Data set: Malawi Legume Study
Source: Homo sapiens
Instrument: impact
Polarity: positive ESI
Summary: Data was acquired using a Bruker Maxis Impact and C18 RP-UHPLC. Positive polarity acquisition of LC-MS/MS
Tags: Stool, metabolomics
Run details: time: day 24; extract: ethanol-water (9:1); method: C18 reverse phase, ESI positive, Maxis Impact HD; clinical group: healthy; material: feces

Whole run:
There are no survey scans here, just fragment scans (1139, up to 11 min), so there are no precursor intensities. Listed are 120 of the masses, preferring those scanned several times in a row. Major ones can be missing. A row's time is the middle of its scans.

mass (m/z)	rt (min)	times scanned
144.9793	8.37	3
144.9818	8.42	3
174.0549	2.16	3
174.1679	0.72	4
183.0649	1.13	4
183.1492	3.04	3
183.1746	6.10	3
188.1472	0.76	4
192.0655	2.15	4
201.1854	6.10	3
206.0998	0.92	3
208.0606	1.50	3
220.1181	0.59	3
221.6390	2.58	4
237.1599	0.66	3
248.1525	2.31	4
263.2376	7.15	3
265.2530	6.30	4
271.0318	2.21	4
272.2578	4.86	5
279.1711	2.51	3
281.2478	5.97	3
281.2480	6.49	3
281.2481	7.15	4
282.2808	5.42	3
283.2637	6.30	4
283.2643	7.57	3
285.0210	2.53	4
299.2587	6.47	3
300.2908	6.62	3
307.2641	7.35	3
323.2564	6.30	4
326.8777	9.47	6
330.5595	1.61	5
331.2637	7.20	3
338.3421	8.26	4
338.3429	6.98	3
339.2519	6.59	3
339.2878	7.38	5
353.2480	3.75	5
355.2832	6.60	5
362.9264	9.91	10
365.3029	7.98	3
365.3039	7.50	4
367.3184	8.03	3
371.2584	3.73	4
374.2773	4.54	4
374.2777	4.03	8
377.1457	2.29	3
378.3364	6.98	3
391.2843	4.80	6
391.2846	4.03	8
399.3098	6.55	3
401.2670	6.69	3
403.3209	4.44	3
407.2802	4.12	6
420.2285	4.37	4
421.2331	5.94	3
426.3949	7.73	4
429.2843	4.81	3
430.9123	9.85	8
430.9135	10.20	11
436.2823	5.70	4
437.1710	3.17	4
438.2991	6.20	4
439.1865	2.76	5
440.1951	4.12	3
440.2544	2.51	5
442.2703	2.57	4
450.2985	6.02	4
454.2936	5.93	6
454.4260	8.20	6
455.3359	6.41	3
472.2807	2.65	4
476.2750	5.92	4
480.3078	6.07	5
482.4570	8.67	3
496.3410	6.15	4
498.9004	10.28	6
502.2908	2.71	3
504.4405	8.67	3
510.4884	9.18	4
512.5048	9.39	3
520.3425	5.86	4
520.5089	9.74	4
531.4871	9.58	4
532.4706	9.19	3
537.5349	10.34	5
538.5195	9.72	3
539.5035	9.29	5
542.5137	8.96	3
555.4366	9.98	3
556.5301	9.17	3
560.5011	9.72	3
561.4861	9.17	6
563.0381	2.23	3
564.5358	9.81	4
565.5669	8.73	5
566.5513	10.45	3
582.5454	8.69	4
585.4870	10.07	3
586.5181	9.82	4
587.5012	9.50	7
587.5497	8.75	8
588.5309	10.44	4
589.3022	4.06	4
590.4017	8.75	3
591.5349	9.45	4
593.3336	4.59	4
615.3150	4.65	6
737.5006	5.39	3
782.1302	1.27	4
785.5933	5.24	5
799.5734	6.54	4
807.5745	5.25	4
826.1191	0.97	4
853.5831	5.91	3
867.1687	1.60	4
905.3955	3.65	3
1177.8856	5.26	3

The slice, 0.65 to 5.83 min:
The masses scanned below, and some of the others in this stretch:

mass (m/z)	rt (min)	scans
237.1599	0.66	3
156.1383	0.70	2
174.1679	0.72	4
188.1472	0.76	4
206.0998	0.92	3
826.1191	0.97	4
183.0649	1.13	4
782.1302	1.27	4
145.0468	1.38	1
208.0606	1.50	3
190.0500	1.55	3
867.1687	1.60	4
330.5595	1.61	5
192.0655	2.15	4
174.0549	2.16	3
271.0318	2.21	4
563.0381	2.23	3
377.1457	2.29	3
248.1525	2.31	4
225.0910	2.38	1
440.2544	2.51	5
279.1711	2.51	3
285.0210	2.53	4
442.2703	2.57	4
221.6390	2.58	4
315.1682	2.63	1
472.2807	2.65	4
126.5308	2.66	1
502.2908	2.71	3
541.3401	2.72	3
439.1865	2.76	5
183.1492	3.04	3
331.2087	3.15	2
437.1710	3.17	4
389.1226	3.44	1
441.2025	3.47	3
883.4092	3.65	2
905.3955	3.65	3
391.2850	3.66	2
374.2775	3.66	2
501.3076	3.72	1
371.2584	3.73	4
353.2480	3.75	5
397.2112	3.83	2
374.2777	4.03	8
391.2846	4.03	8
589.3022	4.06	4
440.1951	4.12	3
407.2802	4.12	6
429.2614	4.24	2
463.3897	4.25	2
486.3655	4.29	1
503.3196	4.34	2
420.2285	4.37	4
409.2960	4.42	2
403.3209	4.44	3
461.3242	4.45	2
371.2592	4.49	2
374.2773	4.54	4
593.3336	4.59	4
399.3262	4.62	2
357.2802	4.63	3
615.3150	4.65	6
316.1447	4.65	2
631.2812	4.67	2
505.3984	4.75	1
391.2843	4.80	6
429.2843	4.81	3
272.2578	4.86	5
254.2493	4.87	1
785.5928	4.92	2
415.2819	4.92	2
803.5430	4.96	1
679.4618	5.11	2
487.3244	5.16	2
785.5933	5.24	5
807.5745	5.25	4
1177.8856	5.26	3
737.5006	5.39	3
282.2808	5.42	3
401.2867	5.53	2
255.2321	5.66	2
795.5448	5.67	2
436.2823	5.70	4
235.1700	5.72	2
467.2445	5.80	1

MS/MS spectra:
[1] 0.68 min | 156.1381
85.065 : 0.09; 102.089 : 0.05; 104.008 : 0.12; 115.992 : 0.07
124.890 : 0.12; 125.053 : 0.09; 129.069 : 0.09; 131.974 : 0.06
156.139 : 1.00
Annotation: Ion formula probably C9H18NO+.

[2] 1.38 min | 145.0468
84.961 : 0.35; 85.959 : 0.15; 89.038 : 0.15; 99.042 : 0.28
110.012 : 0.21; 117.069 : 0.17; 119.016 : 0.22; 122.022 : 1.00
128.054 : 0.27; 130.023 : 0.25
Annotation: Precursor loses CH2O2 to 99.042.

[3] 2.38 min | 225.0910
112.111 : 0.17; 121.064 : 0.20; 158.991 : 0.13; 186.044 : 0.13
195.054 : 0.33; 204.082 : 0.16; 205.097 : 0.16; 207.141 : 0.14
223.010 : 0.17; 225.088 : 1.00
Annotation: No confident match or formula.

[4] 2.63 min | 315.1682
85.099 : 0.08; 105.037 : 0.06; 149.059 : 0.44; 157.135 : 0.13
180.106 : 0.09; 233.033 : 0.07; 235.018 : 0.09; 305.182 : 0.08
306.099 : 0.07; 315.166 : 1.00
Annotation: Unassigned.

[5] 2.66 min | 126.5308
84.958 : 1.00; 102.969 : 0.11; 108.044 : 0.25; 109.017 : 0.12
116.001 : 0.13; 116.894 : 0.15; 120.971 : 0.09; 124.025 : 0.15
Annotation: Reads as inorganic or metal-containing ion. This scan alone may not settle the call. Confidence 0.73.

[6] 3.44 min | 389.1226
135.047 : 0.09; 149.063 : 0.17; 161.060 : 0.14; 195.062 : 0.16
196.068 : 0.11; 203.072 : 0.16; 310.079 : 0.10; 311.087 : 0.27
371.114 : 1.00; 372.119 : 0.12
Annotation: Ion formula probably C20H21O8+. Confidence 0.55.
Peak formulas, by exact mass:
- m/z 161.060 C10H9O2+
- m/z 371.114 C20H19O7+ loss of H2O

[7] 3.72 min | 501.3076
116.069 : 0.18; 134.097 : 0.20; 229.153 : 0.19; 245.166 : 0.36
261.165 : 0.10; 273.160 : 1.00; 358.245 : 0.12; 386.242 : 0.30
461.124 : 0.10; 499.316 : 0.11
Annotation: By mass alone: 134.097 C9H12N+.

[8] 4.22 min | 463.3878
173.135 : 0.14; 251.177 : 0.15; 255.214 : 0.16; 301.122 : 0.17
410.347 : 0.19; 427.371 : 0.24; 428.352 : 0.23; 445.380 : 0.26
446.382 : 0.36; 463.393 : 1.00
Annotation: Precursor loses H2O + NH3 to 428.352.

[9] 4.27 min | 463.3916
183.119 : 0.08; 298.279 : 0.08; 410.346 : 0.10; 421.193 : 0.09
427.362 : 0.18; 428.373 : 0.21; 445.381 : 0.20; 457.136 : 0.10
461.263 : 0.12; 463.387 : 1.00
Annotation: Ion formula probably C28H51N2O3+. This scan alone may not settle the call.

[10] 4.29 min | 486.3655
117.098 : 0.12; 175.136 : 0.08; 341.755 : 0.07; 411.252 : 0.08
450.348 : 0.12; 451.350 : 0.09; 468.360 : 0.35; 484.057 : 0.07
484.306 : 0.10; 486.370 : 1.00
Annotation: Unassigned.

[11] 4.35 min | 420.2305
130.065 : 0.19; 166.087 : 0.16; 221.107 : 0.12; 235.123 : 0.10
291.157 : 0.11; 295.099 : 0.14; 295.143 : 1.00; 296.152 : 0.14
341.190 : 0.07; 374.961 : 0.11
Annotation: Ion formula probably C25H30N3O3+. This scan alone may not settle the call.

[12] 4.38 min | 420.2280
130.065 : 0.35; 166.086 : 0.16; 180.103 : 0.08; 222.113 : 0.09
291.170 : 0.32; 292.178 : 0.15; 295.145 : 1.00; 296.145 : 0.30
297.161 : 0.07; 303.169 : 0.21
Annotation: Ion formula probably C25H30N3O3+. Confidence 0.82.
Peak formulas, by exact mass:
- m/z 130.065 C9H8N+
- m/z 166.086 C9H12NO2+
- m/z 180.103 C10H14NO2+
- m/z 222.113 C12H16NO3+
- m/z 291.170 C16H23N2O3+
- m/z 292.178 C16H24N2O3+•
- m/z 295.145 C18H19N2O2+
- m/z 296.145 C22H18N+
- m/z 303.169 C17H23N2O3+

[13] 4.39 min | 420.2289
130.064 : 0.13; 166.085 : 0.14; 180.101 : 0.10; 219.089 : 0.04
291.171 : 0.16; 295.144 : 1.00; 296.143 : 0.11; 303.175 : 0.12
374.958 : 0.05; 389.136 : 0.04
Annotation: Ion formula probably C25H30N3O3+. Confidence 0.82.
Peak formulas, by exact mass:
- m/z 166.085 C9H12NO2+
- m/z 180.101 C10H14NO2+
- m/z 291.171 C16H23N2O3+
- m/z 295.144 C18H19N2O2+
- m/z 296.143 C22H18N+
- m/z 303.175 C22H23O+

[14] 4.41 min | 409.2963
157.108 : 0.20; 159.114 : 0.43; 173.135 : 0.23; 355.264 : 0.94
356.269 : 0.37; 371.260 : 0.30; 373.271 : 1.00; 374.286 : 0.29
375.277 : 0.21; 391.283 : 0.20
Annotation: The ion is C24H41O5+.

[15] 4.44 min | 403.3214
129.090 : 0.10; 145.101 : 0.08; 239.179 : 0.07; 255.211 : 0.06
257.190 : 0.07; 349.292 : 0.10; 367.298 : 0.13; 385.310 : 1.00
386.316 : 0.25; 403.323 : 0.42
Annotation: [M+H-2H2O]+ of C26H46O5; a weak lead is CC(CCC(O)CCO)C1CCC2C3C(O)CC4CC(O)CCC4(C)C3CC(O)C12C or something close to it. Confidence 0.65. Likely class: Steroids and steroid derivatives.
Peak formulas, by exact mass:
- m/z 129.090 C7H13O2+
- m/z 145.101 C11H13+
- m/z 255.211 C19H27+
- m/z 257.190 C18H25O+
- m/z 367.298 C26H39O+ loss of 2 H2O
- m/z 385.310 C26H41O2+ loss of H2O
- m/z 403.323 C26H43O3+ (precursor)

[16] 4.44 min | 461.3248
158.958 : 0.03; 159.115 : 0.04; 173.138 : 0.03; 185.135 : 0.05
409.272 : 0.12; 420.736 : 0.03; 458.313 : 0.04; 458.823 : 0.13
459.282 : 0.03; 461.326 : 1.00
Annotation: Ion formula probably C28H45O5+. This scan alone may not settle the call.

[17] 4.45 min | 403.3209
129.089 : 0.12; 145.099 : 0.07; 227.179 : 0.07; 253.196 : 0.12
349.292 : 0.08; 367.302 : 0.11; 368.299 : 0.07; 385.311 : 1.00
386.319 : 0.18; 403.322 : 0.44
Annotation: The ion is C26H43O3+. This scan alone may not settle the call. Confidence 0.96.
Peak formulas, by exact mass:
- m/z 227.179 C17H23+
- m/z 385.311 C26H41O2+ loss of H2O
- m/z 386.319 C26H42O2+•
- m/z 403.322 C26H43O3+ (precursor)

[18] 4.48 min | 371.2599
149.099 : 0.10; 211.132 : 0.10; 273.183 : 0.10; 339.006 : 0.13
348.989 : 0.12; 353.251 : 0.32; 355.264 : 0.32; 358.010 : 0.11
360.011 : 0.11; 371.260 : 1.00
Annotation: The ion is C24H35O3+. This scan alone may not settle the call.

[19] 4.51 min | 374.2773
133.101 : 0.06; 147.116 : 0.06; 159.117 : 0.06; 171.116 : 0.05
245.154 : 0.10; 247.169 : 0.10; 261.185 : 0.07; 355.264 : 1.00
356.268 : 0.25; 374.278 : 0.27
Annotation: By mass alone: 171.116 C13H15+, 159.117 C12H15+, 133.101 C10H13+.

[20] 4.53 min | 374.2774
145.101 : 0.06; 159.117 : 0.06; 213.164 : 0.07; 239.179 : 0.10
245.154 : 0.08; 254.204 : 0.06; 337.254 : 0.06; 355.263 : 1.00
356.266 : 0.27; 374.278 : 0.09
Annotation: By mass alone: 159.117 C12H15+, 145.101 C11H13+.

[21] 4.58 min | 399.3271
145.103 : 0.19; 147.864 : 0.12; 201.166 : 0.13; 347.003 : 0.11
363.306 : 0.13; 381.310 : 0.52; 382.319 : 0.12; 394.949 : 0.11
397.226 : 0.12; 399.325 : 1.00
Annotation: The ion is C27H43O2+. This scan alone may not settle the call. Much of the strong signal is not assigned to this ion.

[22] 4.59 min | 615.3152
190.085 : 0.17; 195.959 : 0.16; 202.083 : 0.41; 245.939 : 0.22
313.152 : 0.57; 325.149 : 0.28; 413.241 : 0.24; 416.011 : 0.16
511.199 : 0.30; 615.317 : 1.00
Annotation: Ion formula probably C33H44N4NaO6+. This scan alone may not settle the call.

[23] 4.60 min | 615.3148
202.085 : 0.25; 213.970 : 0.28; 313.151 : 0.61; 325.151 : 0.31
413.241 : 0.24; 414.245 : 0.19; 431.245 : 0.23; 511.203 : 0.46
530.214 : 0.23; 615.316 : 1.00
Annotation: Likely formula C33H44N4O6 ([M+Na]+, ion C33H44N4NaO6+). This scan alone may not settle the call. Confidence 0.71.
Possible structures for C33H44N4O6 [M+Na]+ (probability):
- 29% Urobilinogen, CCC1=C(C)C(Cc2[nH]c(Cc3[nH]c(CC4NC(=O)C(C)=C4CC)c(C)c3CCC(=O)O)c(CCC(=O)O)c2C)NC1=O
- 71% other
Peak formulas, by exact mass:
- m/z 325.151 C14H21N4O5+
- m/z 530.214 C27H31N4NaO6+•
- m/z 615.316 C33H44N4NaO6+ (precursor)

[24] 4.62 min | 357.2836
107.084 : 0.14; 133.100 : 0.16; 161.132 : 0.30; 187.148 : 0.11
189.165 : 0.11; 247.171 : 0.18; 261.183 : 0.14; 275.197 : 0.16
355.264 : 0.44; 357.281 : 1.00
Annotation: No annotation.

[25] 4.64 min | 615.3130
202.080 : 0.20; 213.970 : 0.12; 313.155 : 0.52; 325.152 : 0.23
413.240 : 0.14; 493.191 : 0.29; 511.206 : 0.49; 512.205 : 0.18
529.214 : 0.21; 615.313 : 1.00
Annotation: Ion formula probably C33H44N4NaO6+. This scan alone may not settle the call. Confidence 0.71.
Possible structures for C33H44N4O6 [M+Na]+ (probability):
- 29% Urobilinogen, CCC1=C(C)C(Cc2[nH]c(Cc3[nH]c(CC4NC(=O)C(C)=C4CC)c(C)c3CCC(=O)O)c(CCC(=O)O)c2C)NC1=O
- 71% other
Peak formulas, by exact mass:
- m/z 202.080 C5H13N3NaO4+
- m/z 512.205 C29H31NNaO6+
- m/z 615.313 C33H44N4NaO6+ (precursor)

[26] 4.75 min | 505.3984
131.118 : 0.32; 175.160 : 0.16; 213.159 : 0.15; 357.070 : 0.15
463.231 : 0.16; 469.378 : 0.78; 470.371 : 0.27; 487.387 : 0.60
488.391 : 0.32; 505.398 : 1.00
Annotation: Ion formula probably C30H53N2O4+. This scan alone may not settle the call.

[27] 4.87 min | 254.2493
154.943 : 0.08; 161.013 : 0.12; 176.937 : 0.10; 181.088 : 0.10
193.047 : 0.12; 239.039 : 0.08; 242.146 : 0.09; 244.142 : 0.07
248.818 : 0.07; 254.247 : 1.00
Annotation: Ion formula probably C16H32NO+. This scan alone may not settle the call.

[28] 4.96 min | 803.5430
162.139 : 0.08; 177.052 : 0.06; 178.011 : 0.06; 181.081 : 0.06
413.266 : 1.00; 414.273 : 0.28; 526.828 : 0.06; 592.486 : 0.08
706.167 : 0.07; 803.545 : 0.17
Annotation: Ion formula probably C48H76NaO8+. Confidence 0.86.
Peak formulas, by exact mass:
- m/z 177.052 C8H10NaO3+
- m/z 413.266 C24H38NaO4+
- m/z 414.273 C24H39NaO4+•
- m/z 803.545 C48H76NaO8+ (precursor)

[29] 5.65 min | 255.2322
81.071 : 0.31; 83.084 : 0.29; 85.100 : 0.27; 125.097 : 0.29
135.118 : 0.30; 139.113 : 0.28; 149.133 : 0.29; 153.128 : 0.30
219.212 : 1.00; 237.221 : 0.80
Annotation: The ion is C16H31O2+. This scan alone may not settle the call.

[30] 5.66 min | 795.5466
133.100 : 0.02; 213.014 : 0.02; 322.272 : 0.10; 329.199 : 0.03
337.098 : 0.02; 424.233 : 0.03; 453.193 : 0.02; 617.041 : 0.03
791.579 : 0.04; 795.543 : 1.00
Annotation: Ion formula probably C39H80NaO14+. Another ion of the same compound would help confirm this.

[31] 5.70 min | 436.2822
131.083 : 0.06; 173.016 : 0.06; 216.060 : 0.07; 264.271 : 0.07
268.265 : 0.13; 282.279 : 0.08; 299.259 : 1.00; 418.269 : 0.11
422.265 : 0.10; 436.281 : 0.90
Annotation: Ion formula probably C21H43NO6P+. Another ion of the same compound would help confirm this. Confidence 0.68.
Peak formulas, by exact mass:
- m/z 282.279 C18H36NO+
- m/z 299.259 C18H35O3+
- m/z 422.265 C20H41NO6P+ loss of CH2
- m/z 436.281 C21H43NO6P+ (precursor)

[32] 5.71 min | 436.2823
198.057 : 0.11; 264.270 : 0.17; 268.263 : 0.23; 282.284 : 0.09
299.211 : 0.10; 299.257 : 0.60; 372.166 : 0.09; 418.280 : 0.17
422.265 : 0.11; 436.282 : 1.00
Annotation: Ion formula probably C21H43NO6P+. This scan alone may not settle the call.

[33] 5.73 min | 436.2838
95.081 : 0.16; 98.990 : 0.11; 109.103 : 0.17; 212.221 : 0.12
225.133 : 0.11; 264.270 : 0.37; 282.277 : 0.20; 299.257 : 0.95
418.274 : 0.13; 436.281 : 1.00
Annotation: Ion formula probably C21H43NO6P+. This scan alone may not settle the call.

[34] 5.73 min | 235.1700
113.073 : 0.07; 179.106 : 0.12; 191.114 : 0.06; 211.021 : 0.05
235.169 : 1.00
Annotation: Ion formula probably C15H23O2+. This scan alone may not settle the call.

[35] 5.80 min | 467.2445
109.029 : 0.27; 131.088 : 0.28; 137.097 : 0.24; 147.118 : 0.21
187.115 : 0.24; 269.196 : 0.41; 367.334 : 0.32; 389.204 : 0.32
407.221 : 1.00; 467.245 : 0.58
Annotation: Ion formula probably C28H35O6+. This scan alone may not settle the call. Much of the strong signal is not assigned to this ion.

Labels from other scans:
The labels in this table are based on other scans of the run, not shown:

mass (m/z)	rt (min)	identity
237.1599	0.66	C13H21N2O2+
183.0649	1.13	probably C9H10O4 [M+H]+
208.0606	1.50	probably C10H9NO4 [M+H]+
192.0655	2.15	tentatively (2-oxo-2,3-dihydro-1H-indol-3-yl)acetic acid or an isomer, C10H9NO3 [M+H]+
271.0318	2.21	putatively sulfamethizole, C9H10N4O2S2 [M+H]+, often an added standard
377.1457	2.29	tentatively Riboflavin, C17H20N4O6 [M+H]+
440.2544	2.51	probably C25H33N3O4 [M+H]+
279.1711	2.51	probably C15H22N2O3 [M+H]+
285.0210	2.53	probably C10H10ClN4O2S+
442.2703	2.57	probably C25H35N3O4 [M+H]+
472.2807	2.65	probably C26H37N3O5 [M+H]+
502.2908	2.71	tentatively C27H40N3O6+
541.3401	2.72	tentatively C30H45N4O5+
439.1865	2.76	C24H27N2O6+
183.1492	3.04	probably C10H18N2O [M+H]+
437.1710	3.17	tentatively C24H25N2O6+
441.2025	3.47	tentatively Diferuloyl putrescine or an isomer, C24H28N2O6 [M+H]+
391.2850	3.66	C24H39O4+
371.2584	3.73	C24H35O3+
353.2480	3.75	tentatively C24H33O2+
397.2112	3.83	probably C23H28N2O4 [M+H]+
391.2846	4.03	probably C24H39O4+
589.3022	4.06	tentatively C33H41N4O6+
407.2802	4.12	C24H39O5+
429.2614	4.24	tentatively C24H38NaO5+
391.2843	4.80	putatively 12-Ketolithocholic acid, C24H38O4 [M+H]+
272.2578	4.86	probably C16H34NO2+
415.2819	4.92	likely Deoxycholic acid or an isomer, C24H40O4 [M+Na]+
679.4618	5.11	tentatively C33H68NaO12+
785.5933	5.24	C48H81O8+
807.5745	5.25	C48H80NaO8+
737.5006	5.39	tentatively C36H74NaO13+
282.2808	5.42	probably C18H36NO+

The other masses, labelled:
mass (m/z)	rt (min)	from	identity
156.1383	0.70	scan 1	tentatively C9H18NO+
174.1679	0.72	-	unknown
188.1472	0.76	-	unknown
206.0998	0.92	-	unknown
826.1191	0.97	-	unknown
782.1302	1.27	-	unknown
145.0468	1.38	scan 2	unknown
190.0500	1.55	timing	probably [M+H-H2O]+ of the molecule that gives 208.0606 (C10H9NO4)
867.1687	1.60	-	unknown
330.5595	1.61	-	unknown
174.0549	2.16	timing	probably [M+H-H2O]+ of the molecule that gives 192.0655 (tentatively (2-oxo-2,3-dihydro-1H-indol-3-yl)acetic acid or an isomer)
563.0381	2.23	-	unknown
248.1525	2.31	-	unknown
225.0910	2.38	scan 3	unknown
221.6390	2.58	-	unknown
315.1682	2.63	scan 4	unknown
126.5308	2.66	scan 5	probably an inorganic or metal-containing ion
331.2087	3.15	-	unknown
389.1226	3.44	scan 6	tentatively C20H21O8+
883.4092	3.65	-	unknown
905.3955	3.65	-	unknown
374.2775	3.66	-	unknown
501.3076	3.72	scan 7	unknown
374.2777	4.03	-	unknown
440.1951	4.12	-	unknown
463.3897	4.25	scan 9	tentatively C28H51N2O3+
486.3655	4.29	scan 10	unknown
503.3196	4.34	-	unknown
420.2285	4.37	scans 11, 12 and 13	tentatively C25H30N3O3+
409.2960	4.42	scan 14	probably C24H41O5+
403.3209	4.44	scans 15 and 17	tentatively CC(CCC(O)CCO)C1CCC2C3C(O)CC4CC(O)CCC4(C)C3CC(O)C12C or an isomer, C26H46O5 [M+H-2H2O]+
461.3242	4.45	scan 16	tentatively C28H45O5+
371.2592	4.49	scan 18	probably C24H35O3+
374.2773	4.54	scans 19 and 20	unknown
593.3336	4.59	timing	probably [M+H]+ of the molecule that gives 615.3150 (C33H44N4O6)
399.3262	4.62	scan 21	probably C27H43O2+ (the spectrum may be mixed)
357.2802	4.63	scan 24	unknown
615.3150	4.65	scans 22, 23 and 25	probably C33H44N4O6 [M+Na]+
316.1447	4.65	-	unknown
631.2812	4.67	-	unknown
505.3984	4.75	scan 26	tentatively C30H53N2O4+
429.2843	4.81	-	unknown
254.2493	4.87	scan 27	tentatively C16H32NO+
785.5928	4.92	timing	probably [2M+H]+ of the molecule that gives 415.2819 (likely Deoxycholic acid or an isomer)
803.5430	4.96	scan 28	tentatively C48H76NaO8+
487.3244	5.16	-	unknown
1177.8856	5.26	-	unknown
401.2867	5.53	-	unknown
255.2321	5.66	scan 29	probably C16H31O2+
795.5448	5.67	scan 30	tentatively C39H80NaO14+
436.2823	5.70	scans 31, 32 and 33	tentatively C21H43NO6P+
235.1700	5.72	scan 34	tentatively C15H23O2+
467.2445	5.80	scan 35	tentatively C28H35O6+ (the spectrum may be mixed)

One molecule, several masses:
- At 1.50 min, 2 masses probably come from one molecule, C10H9NO4: 208.0606 [M+H]+ and 190.0500 [M+H-H2O]+.
- At 2.15 min, 2 masses probably come from one molecule, tentatively (2-oxo-2,3-dihydro-1H-indol-3-yl)acetic acid or an isomer (C10H9NO3): 192.0655 [M+H]+ and 174.0549 [M+H-H2O]+.
- At 4.65 min, 2 masses probably come from one molecule, C33H44N4O6: 615.3150 [M+Na]+ and 593.3336 [M+H]+.
- At 4.92 min, 2 masses probably come from one molecule, likely Deoxycholic acid or an isomer (C24H40O4): 415.2819 [M+Na]+ and 785.5928 [2M+H]+.